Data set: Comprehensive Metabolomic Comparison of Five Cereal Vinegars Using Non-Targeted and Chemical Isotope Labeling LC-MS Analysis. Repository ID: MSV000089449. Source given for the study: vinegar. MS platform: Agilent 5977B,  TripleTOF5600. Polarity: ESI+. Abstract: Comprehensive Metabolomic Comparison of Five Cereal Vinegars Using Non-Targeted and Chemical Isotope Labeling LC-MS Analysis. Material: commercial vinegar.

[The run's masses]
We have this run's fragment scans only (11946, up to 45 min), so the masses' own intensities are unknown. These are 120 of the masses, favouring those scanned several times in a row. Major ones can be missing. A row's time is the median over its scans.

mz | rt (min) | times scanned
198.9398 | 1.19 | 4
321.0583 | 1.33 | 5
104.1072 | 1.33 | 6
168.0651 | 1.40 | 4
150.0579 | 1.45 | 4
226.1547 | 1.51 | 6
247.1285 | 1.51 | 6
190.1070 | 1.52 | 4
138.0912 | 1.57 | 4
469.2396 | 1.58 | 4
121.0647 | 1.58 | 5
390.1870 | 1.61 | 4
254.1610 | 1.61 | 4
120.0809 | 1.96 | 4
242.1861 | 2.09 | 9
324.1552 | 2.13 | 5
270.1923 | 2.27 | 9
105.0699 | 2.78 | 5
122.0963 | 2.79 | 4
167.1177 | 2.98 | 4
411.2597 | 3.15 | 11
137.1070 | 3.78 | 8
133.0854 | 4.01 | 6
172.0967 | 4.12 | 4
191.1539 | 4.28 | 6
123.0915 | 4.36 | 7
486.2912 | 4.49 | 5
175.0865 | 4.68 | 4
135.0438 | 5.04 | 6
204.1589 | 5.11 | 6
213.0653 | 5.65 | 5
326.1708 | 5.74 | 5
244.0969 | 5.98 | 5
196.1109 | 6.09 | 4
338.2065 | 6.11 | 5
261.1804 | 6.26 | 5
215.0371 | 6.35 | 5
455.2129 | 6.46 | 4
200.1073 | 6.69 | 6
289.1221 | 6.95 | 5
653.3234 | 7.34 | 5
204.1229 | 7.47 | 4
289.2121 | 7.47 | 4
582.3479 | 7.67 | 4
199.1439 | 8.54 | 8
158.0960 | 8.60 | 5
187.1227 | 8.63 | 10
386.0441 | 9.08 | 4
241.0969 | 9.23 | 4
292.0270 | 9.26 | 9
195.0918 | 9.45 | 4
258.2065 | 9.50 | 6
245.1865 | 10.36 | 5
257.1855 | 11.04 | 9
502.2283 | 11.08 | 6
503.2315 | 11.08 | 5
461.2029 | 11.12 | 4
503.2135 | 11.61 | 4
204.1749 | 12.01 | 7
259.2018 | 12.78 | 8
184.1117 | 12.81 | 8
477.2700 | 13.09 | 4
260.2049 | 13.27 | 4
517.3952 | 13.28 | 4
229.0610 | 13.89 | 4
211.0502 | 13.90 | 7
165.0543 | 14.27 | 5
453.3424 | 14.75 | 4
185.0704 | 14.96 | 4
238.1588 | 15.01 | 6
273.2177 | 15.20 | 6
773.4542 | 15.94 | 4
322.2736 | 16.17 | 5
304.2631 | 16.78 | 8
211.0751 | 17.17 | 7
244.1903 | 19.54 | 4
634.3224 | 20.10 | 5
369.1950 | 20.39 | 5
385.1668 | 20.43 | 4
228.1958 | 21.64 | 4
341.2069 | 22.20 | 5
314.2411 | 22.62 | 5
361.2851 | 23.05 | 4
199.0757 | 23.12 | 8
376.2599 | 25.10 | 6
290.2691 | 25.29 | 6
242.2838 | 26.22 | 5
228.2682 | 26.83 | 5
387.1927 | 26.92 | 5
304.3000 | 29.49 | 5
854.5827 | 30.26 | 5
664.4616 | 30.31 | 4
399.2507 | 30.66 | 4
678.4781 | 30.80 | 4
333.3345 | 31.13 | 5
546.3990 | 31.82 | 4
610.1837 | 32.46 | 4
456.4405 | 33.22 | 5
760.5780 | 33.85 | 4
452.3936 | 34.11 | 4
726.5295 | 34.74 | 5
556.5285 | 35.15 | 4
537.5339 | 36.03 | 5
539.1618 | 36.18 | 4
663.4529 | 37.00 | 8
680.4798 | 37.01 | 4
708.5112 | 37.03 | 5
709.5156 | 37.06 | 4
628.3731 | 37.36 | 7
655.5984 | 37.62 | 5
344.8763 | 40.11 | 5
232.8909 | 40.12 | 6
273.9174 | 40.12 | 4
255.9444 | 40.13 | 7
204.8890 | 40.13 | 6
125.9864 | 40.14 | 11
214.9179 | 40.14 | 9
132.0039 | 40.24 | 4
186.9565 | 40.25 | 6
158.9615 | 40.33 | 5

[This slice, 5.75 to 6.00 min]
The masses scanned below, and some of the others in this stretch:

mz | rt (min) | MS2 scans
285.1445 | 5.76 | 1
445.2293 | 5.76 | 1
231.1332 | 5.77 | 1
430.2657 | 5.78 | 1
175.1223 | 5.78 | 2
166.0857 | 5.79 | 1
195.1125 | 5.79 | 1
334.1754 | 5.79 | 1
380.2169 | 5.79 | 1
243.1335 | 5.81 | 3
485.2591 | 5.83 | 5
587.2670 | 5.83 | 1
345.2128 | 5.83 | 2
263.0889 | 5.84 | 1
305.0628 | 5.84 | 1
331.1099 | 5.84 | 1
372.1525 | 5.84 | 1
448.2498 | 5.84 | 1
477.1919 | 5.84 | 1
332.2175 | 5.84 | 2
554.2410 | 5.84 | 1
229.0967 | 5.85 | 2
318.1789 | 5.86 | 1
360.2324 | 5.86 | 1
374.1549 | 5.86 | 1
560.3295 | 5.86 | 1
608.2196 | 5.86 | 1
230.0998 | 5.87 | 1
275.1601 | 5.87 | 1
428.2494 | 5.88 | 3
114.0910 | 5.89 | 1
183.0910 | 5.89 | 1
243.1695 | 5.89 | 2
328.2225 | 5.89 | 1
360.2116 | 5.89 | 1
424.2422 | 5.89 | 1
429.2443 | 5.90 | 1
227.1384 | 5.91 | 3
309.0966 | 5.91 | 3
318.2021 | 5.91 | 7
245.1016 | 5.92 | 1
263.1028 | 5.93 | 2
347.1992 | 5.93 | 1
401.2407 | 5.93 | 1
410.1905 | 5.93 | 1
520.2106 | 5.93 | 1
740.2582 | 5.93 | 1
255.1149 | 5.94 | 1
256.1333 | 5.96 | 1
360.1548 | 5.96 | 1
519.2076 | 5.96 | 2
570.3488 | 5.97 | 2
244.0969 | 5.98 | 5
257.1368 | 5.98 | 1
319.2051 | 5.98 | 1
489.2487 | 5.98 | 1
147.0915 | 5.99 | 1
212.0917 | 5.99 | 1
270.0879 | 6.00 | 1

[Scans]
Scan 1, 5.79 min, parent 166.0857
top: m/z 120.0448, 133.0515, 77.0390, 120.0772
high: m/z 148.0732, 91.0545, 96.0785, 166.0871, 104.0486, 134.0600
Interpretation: C9H12NO2+; most likely C9H11NO2 as [M+H]+. No structure assigned.

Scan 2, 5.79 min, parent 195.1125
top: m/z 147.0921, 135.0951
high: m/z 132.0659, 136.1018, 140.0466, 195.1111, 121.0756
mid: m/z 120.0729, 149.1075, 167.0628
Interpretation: Ion formula C10H15N2O2+; adduct and structure open. Possibly formed in the source. Much of the strong signal is not assigned to this ion.

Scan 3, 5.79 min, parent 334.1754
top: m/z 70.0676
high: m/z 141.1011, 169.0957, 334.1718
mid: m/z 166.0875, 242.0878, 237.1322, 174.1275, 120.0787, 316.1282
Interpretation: Ion formula C17H24N3O4+; adduct and structure open. This ion alone may not settle the call.

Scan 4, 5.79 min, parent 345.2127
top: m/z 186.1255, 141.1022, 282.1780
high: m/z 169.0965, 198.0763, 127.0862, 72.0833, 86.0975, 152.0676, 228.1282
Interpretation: C15H29N4O5+; most likely C15H28N4O5 as [M+H]+. No structure assigned. A better scan would help confirm this. Estimated probability 0.92.
Candidates for C15H28N4O5 [M+H]+, with the chance of each:
- Asn-Val-Ile, CCC(C)C(NC(=O)C(NC(=O)C(N)CC(N)=O)C(C)C)C(=O)O, p=0.10
- Asn-Val-Leu, CC(C)CC(NC(=O)C(NC(=O)C(N)CC(N)=O)C(C)C)C(=O)O, p=0.05
- other, p=0.85
Assigned peaks:
- 198.0763 C9H12NO4+
- 169.0965 C8H13N2O2+
- 152.0676 C3H10N3O4+
- 141.1022 C7H13N2O+
- 127.0862 C6H11N2O+
- 86.0975 C5H12N+

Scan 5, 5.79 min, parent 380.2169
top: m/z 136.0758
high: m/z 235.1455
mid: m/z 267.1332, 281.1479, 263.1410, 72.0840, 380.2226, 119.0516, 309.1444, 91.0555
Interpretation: Tentatively Tyr-Val-Val, CC(C)C(NC(=O)C(NC(=O)C(N)Cc1ccc(O)cc1)C(C)C)C(=O)O or a related isomer (C19H29N3O5, [M+H]+). Estimated probability 0.51.
Candidates for C19H29N3O5 [M+H]+, with the chance of each:
- Tyr-Val-Val, CC(C)C(NC(=O)C(NC(=O)C(N)Cc1ccc(O)cc1)C(C)C)C(=O)O, p=0.24
- other, p=0.76
Assigned peaks:
- 380.2226 C19H30N3O5+ precursor
- 309.1444 C15H21N2O5+
- 267.1332 C13H19N2O4+
- 263.1410 C14H19N2O3+
- 235.1455 C13H19N2O2+
- 136.0758 C8H10NO+
- 91.0555 C7H7+

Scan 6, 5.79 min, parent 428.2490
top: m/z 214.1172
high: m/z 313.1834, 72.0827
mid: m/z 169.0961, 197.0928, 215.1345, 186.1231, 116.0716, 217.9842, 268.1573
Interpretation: C19H34N5O6+; most likely C19H33N5O6 as [M+H]+. No structure assigned.

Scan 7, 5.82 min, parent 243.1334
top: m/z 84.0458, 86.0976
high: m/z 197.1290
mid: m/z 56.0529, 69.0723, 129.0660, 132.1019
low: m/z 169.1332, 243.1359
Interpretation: C11H19N2O4+; most likely C11H18N2O4 as [M+H]+. No structure assigned.

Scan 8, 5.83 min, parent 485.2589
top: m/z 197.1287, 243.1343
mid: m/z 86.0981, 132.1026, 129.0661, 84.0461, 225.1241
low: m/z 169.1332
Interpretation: Ion formula probably C22H37N4O8+. Estimated probability 0.90. Class: Carboxylic acids and derivatives.
Assigned peaks:
- 243.1343 C11H19N2O4+
- 225.1241 C11H17N2O3+
- 197.1287 C10H17N2O2+
- 132.1026 C6H14NO2+
- 129.0661 C5H9N2O2+

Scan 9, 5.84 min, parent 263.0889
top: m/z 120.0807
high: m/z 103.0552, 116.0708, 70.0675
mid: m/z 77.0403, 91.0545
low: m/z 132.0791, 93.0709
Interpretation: Low-mass fragments fit 120.0807 C8H10N+, 116.0708 C5H10NO2+, 103.0552 C8H7+, 91.0545 C7H7+. Often a marker: 120.0807 (phenylalanine immonium); isomers are possible.

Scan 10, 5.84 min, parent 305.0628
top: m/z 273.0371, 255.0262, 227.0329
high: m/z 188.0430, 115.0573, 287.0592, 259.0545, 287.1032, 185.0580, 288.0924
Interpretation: Neutral losses: CH4O to 273.0371.

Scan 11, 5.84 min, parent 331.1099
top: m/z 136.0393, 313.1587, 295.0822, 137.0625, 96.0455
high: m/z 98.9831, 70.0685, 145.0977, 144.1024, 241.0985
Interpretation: Low-mass fragments fit 96.0455 C5H6NO+.

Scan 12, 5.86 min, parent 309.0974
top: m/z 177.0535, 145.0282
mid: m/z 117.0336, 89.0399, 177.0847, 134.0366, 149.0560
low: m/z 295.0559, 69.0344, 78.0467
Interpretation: Ion formula probably C15H17O7+. Possibly formed in the source. Estimated probability 0.78.
Assigned peaks:
- 145.0282 C9H5O2+
- 117.0336 C8H5O+
- 89.0399 C7H5+

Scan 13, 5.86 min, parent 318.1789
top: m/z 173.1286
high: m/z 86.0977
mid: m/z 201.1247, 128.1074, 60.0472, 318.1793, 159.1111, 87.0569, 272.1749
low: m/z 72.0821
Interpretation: Low-mass fragments fit 86.0977 C5H12N+. Often a marker: 86.0977 (leucine or isoleucine immonium); isomers are possible. Ranked ion formulas (unconfirmed): C17H24N3O3+ 0.29.

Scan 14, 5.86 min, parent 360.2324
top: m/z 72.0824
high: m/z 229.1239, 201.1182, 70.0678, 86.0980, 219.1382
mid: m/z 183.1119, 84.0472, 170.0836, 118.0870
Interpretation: Low-mass fragments fit 118.0870 C5H12NO2+.

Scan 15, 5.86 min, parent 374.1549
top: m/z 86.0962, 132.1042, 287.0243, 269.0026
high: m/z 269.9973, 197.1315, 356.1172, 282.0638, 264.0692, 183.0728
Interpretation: Low-mass fragments fit 86.0962 C5H12N+. Often a marker: 86.0962 (leucine or isoleucine immonium); isomers are possible.

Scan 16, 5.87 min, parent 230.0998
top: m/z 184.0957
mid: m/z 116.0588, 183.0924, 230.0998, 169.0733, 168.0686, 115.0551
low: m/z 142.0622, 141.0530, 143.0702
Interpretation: Ion formula C13H13N2O2+; adduct and structure open. The selected precursor is its M+1 isotope peak.

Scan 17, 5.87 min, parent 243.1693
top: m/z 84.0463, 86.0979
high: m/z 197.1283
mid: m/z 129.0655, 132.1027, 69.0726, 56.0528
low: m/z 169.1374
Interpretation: Ion formula probably C12H23N2O3+. This spectrum alone may not be enough to confirm it.

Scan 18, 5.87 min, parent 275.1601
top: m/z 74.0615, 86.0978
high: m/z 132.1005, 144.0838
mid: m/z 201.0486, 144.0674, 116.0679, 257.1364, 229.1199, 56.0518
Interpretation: Low-mass fragments fit 86.0978 C5H12N+. Often a marker: 86.0978 (leucine or isoleucine immonium); isomers are possible.

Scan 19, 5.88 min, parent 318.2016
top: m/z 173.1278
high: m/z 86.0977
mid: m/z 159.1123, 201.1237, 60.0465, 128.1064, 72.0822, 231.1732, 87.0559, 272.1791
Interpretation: C14H28N3O5+; most likely C14H27N3O5 as [M+H]+. No structure assigned. Estimated probability 0.96.
Candidates for C14H27N3O5 [M+H]+, with the chance of each:
- Ser-Val-Ile, CCC(C)C(NC(=O)C(NC(=O)C(N)CO)C(C)C)C(=O)O, p=0.20
- Ser-Val-Leu, CC(C)CC(NC(=O)C(NC(=O)C(N)CO)C(C)C)C(=O)O, p=0.15
- Ser-Leu-Val, CC(C)CC(NC(=O)C(N)CO)C(=O)NC(C(=O)O)C(C)C, p=0.07
- other, p=0.58
Assigned peaks:
- 201.1237 C9H17N2O3+
- 173.1278 C8H17N2O2+
- 159.1123 C7H15N2O2+
- 128.1064 C7H14NO+
- 87.0559 C3H7N2O+
- 86.0977 C5H12N+

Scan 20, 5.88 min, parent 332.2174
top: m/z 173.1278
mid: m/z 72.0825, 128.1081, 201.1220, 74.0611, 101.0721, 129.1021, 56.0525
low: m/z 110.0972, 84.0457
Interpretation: C15H30N3O5+; most likely C15H29N3O5 as [M+H]+. No structure assigned. Estimated probability 0.98.
Candidates for C15H29N3O5 [M+H]+, with the chance of each:
- Thr-Val-Leu, CC(C)CC(NC(=O)C(NC(=O)C(N)C(C)O)C(C)C)C(=O)O, p=0.21
- Thr-Val-Ile, CCC(C)C(NC(=O)C(NC(=O)C(N)C(C)O)C(C)C)C(=O)O, p=0.09
- other, p=0.70
Assigned peaks:
- 173.1278 C8H17N2O2+
- 129.1021 C6H13N2O+
- 128.1081 C7H14NO+
- 110.0972 C7H12N+
- 101.0721 C4H9N2O+
- 74.0611 C3H8NO+

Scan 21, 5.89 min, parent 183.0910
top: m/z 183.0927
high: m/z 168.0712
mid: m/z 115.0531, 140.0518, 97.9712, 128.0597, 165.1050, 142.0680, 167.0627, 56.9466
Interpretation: Ion formula probably C12H11N2+. Possibly formed in the source.

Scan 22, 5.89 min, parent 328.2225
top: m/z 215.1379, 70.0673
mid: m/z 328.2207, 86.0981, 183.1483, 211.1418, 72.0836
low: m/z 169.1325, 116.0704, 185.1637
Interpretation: Ion formula probably C16H30N3O4+. This spectrum alone may not be enough to confirm it.

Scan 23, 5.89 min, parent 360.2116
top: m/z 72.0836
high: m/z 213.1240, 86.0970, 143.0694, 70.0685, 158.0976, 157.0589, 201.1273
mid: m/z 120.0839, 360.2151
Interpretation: Ion formula probably C16H30N3O6+. This spectrum alone may not be enough to confirm it. Estimated probability 0.65.
Assigned peaks:
- 360.2151 C16H30N3O6+ precursor
- 213.1240 C10H17N2O3+
- 201.1273 C14H17O+
- 158.0976 C11H12N+
- 86.0970 C5H12N+

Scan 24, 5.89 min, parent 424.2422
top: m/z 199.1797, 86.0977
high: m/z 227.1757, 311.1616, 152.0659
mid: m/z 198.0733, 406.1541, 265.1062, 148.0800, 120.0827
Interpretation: Low-mass fragments fit 86.0977 C5H12N+. Often a marker: 86.0977 (leucine or isoleucine immonium); isomers are possible.

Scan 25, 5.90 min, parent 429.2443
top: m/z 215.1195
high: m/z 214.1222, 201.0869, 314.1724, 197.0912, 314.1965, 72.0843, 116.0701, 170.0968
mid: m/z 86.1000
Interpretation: Low-mass fragments fit 170.0968 C12H12N+, 116.0701 C5H10NO2+.

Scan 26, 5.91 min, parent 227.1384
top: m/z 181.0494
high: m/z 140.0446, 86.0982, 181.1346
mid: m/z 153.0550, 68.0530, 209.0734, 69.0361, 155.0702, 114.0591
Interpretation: Ion formula probably C11H19N2O3+. A better scan would help confirm this. Much of the strong signal is not assigned to this ion.

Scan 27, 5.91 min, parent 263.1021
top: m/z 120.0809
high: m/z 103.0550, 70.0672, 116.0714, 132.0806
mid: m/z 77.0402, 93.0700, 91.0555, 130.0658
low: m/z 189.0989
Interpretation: Ion formula probably C13H15N2O4+. Estimated probability 0.61.
Candidates for C13H14N2O4 [M+H]+, with the chance of each:
- O=C(O)CC1NC(=O)C(Cc2ccccc2)NC1=O, p=0.06
- 2-(3-benzyl-2,5-dioxopiperazin-1-yl)acetic acid, O=C(O)CN1CC(=O)NC(Cc2ccccc2)C1=O, p=0.05
- other, p=0.89
Assigned peaks:
- 132.0806 C9H10N+
- 130.0658 C9H8N+
- 120.0809 C8H10N+
- 116.0714 C5H10NO2+
- 103.0550 C8H7+
- 93.0700 C7H9+
- 91.0555 C7H7+

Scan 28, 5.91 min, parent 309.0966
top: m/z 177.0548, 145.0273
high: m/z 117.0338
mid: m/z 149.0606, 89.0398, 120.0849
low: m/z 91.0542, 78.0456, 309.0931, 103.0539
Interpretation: Ion formula C15H17O7+; adduct and structure open. Possibly formed in the source. Estimated probability 0.99.
Assigned peaks:
- 177.0548 C10H9O3+
- 149.0606 C9H9O2+
- 117.0338 C8H5O+
- 91.0542 C7H7+
- 89.0398 C7H5+

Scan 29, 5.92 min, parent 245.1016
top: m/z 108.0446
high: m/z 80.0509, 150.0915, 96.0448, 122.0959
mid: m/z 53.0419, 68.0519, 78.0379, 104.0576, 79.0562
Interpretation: Unknown.

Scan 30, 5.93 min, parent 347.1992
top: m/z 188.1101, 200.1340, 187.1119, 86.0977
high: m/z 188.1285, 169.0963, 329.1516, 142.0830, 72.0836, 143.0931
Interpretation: Ion formula probably C15H28N3O6+. The selected precursor is its M+1 isotope peak.

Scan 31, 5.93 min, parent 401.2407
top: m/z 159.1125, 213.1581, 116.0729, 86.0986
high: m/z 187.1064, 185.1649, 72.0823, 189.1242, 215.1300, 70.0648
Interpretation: Low-mass fragments fit 70.0648 C4H8N+. Often a marker: 70.0648 (proline immonium); isomers are possible.

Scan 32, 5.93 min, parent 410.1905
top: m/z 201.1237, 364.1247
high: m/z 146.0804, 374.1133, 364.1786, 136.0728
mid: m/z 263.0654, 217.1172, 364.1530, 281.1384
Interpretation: Tentatively Asp-Ile-Tyr, CCC(C)C(NC(=O)C(N)CC(=O)O)C(=O)NC(Cc1ccc(O)cc1)C(=O)O or a related isomer (C19H27N3O7, [M+H]+). Estimated probability 0.50. Class: Polypeptides. A better scan would help confirm this.
Candidates for C19H27N3O7 [M+H]+, with the chance of each:
- Asp-Ile-Tyr, CCC(C)C(NC(=O)C(N)CC(=O)O)C(=O)NC(Cc1ccc(O)cc1)C(=O)O, p=0.26
- Asp-Leu-Tyr, CC(C)CC(NC(=O)C(N)CC(=O)O)C(=O)NC(Cc1ccc(O)cc1)C(=O)O, p=0.06
- other, p=0.68
Assigned peaks:
- 281.1384 C15H21O5+
- 263.0654 C12H11N2O5+
- 201.1237 C9H17N2O3+
- 146.0804 C6H12NO3+
- 136.0728 C3H10N3O3+

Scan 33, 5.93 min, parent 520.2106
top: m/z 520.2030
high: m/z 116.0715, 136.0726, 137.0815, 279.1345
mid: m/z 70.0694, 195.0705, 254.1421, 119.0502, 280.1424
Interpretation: C24H31N4O9+; most likely C24H30N4O9 as [M+H]+. No structure assigned. The selected precursor is its M+1 isotope peak. Estimated probability 0.84.

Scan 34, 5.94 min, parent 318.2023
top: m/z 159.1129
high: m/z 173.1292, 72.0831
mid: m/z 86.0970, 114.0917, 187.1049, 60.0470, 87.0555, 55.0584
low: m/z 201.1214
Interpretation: C14H28N3O5+; most likely C14H27N3O5 as [M+H]+. No structure assigned. Estimated probability 0.96. Class: Carboxylic acids and derivatives.
Candidates for C14H27N3O5 [M+H]+, with the chance of each:
- Ser-Val-Leu, CC(C)CC(NC(=O)C(NC(=O)C(N)CO)C(C)C)C(=O)O, p=0.13
- Ser-Val-Ile, CCC(C)C(NC(=O)C(NC(=O)C(N)CO)C(C)C)C(=O)O, p=0.12
- other, p=0.75
Assigned peaks:
- 173.1292 C8H17N2O2+
- 159.1129 C7H15N2O2+
- 114.0917 C6H12NO+
- 87.0555 C3H7N2O+
- 86.0970 C5H12N+

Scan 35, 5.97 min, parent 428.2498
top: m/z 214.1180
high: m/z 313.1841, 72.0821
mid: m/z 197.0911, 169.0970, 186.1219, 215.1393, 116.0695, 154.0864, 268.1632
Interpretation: C19H34N5O6+; most likely C19H33N5O6 as [M+H]+. No structure assigned. Estimated probability 0.99. Class: Carboxylic acids and derivatives.
Candidates for C19H33N5O6 [M+H]+, with the chance of each:
- CC(C)C(N)C(=O)NC(CC(N)=O)C(=O)NC(C(=O)N1CCCC1C(=O)O)C(C)C (in silico), p=0.10
- CC(C)C(NC(=O)C(N)CC(N)=O)C(=O)NC(C(=O)N1CCCC1C(=O)O)C(C)C (in silico), p=0.06
- other, p=0.84
Assigned peaks:
- 268.1632 C8H22N5O5+
- 215.1393 C10H19N2O3+
- 214.1180 C9H16N3O3+
- 169.0970 C8H13N2O2+
- 154.0864 C8H12NO2+

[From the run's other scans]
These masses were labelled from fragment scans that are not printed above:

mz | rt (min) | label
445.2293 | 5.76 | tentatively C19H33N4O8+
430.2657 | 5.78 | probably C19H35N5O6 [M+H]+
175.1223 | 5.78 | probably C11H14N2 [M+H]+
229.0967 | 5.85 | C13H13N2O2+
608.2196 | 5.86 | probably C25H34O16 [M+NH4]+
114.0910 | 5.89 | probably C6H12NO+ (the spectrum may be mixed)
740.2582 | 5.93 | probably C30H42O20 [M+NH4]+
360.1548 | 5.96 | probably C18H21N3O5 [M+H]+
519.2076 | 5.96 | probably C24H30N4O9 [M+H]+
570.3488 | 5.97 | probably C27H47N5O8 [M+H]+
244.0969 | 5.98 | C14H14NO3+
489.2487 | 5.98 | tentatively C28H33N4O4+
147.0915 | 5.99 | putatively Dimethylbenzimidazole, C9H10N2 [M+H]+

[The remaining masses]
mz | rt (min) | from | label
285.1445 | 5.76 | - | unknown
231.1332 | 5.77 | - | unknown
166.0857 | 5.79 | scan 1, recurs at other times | probably C9H11NO2 [M+H]+ (perhaps background, or a peak's tail)
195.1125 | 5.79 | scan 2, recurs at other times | probably C10H15N2O2+ (the spectrum may be mixed) (perhaps background, or a peak's tail)
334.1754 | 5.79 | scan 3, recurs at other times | probably C17H24N3O4+ (perhaps background, or a peak's tail)
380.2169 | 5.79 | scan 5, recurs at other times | tentatively Tyr-Val-Val or an isomer, C19H29N3O5 [M+H]+ (perhaps background, or a peak's tail)
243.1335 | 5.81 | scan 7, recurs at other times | probably C11H18N2O4 [M+H]+ (perhaps background, or a peak's tail)
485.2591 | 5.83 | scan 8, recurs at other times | tentatively C22H37N4O8+ (perhaps background, or a peak's tail)
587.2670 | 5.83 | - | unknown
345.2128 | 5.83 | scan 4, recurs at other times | probably C15H28N4O5 [M+H]+ (perhaps background, or a peak's tail)
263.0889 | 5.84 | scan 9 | unknown
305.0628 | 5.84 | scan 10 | unknown
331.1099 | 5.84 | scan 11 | unknown
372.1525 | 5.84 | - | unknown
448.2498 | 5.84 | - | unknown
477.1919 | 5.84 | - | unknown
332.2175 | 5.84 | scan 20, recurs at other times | probably C15H29N3O5 [M+H]+ (perhaps background, or a peak's tail)
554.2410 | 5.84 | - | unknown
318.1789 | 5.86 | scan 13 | unknown
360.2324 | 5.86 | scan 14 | unknown
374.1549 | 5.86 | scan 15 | unknown
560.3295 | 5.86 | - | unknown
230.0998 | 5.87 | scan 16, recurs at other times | perhaps an isotope peak of C13H13N2O2+ (perhaps background, or a peak's tail)
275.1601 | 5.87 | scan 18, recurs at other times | unknown (perhaps background, or a peak's tail)
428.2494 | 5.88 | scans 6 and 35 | probably C19H33N5O6 [M+H]+
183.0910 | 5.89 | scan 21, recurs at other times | tentatively C12H11N2+ (perhaps background, or a peak's tail)
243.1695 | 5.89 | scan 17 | tentatively C12H23N2O3+
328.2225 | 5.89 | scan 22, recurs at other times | tentatively C16H30N3O4+ (perhaps background, or a peak's tail)
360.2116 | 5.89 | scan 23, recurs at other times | tentatively C16H30N3O6+ (perhaps background, or a peak's tail)
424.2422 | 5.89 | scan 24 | unknown
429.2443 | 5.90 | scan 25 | unknown
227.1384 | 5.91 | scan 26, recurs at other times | tentatively C11H19N2O3+ (the spectrum may be mixed) (perhaps background, or a peak's tail)
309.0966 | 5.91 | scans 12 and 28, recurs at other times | tentatively C15H17O7+ (perhaps background, or a peak's tail)
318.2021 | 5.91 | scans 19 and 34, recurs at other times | probably C14H27N3O5 [M+H]+ (perhaps background, or a peak's tail)
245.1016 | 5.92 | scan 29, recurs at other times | unknown (perhaps background, or a peak's tail)
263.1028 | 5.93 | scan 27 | tentatively C13H15N2O4+
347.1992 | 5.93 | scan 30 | perhaps an isotope peak of C15H28N3O6+
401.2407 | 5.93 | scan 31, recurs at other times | unknown (perhaps background, or a peak's tail)
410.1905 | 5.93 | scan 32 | tentatively Asp-Ile-Tyr or an isomer, C19H27N3O7 [M+H]+
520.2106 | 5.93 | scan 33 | perhaps an isotope peak of C24H31N4O9+
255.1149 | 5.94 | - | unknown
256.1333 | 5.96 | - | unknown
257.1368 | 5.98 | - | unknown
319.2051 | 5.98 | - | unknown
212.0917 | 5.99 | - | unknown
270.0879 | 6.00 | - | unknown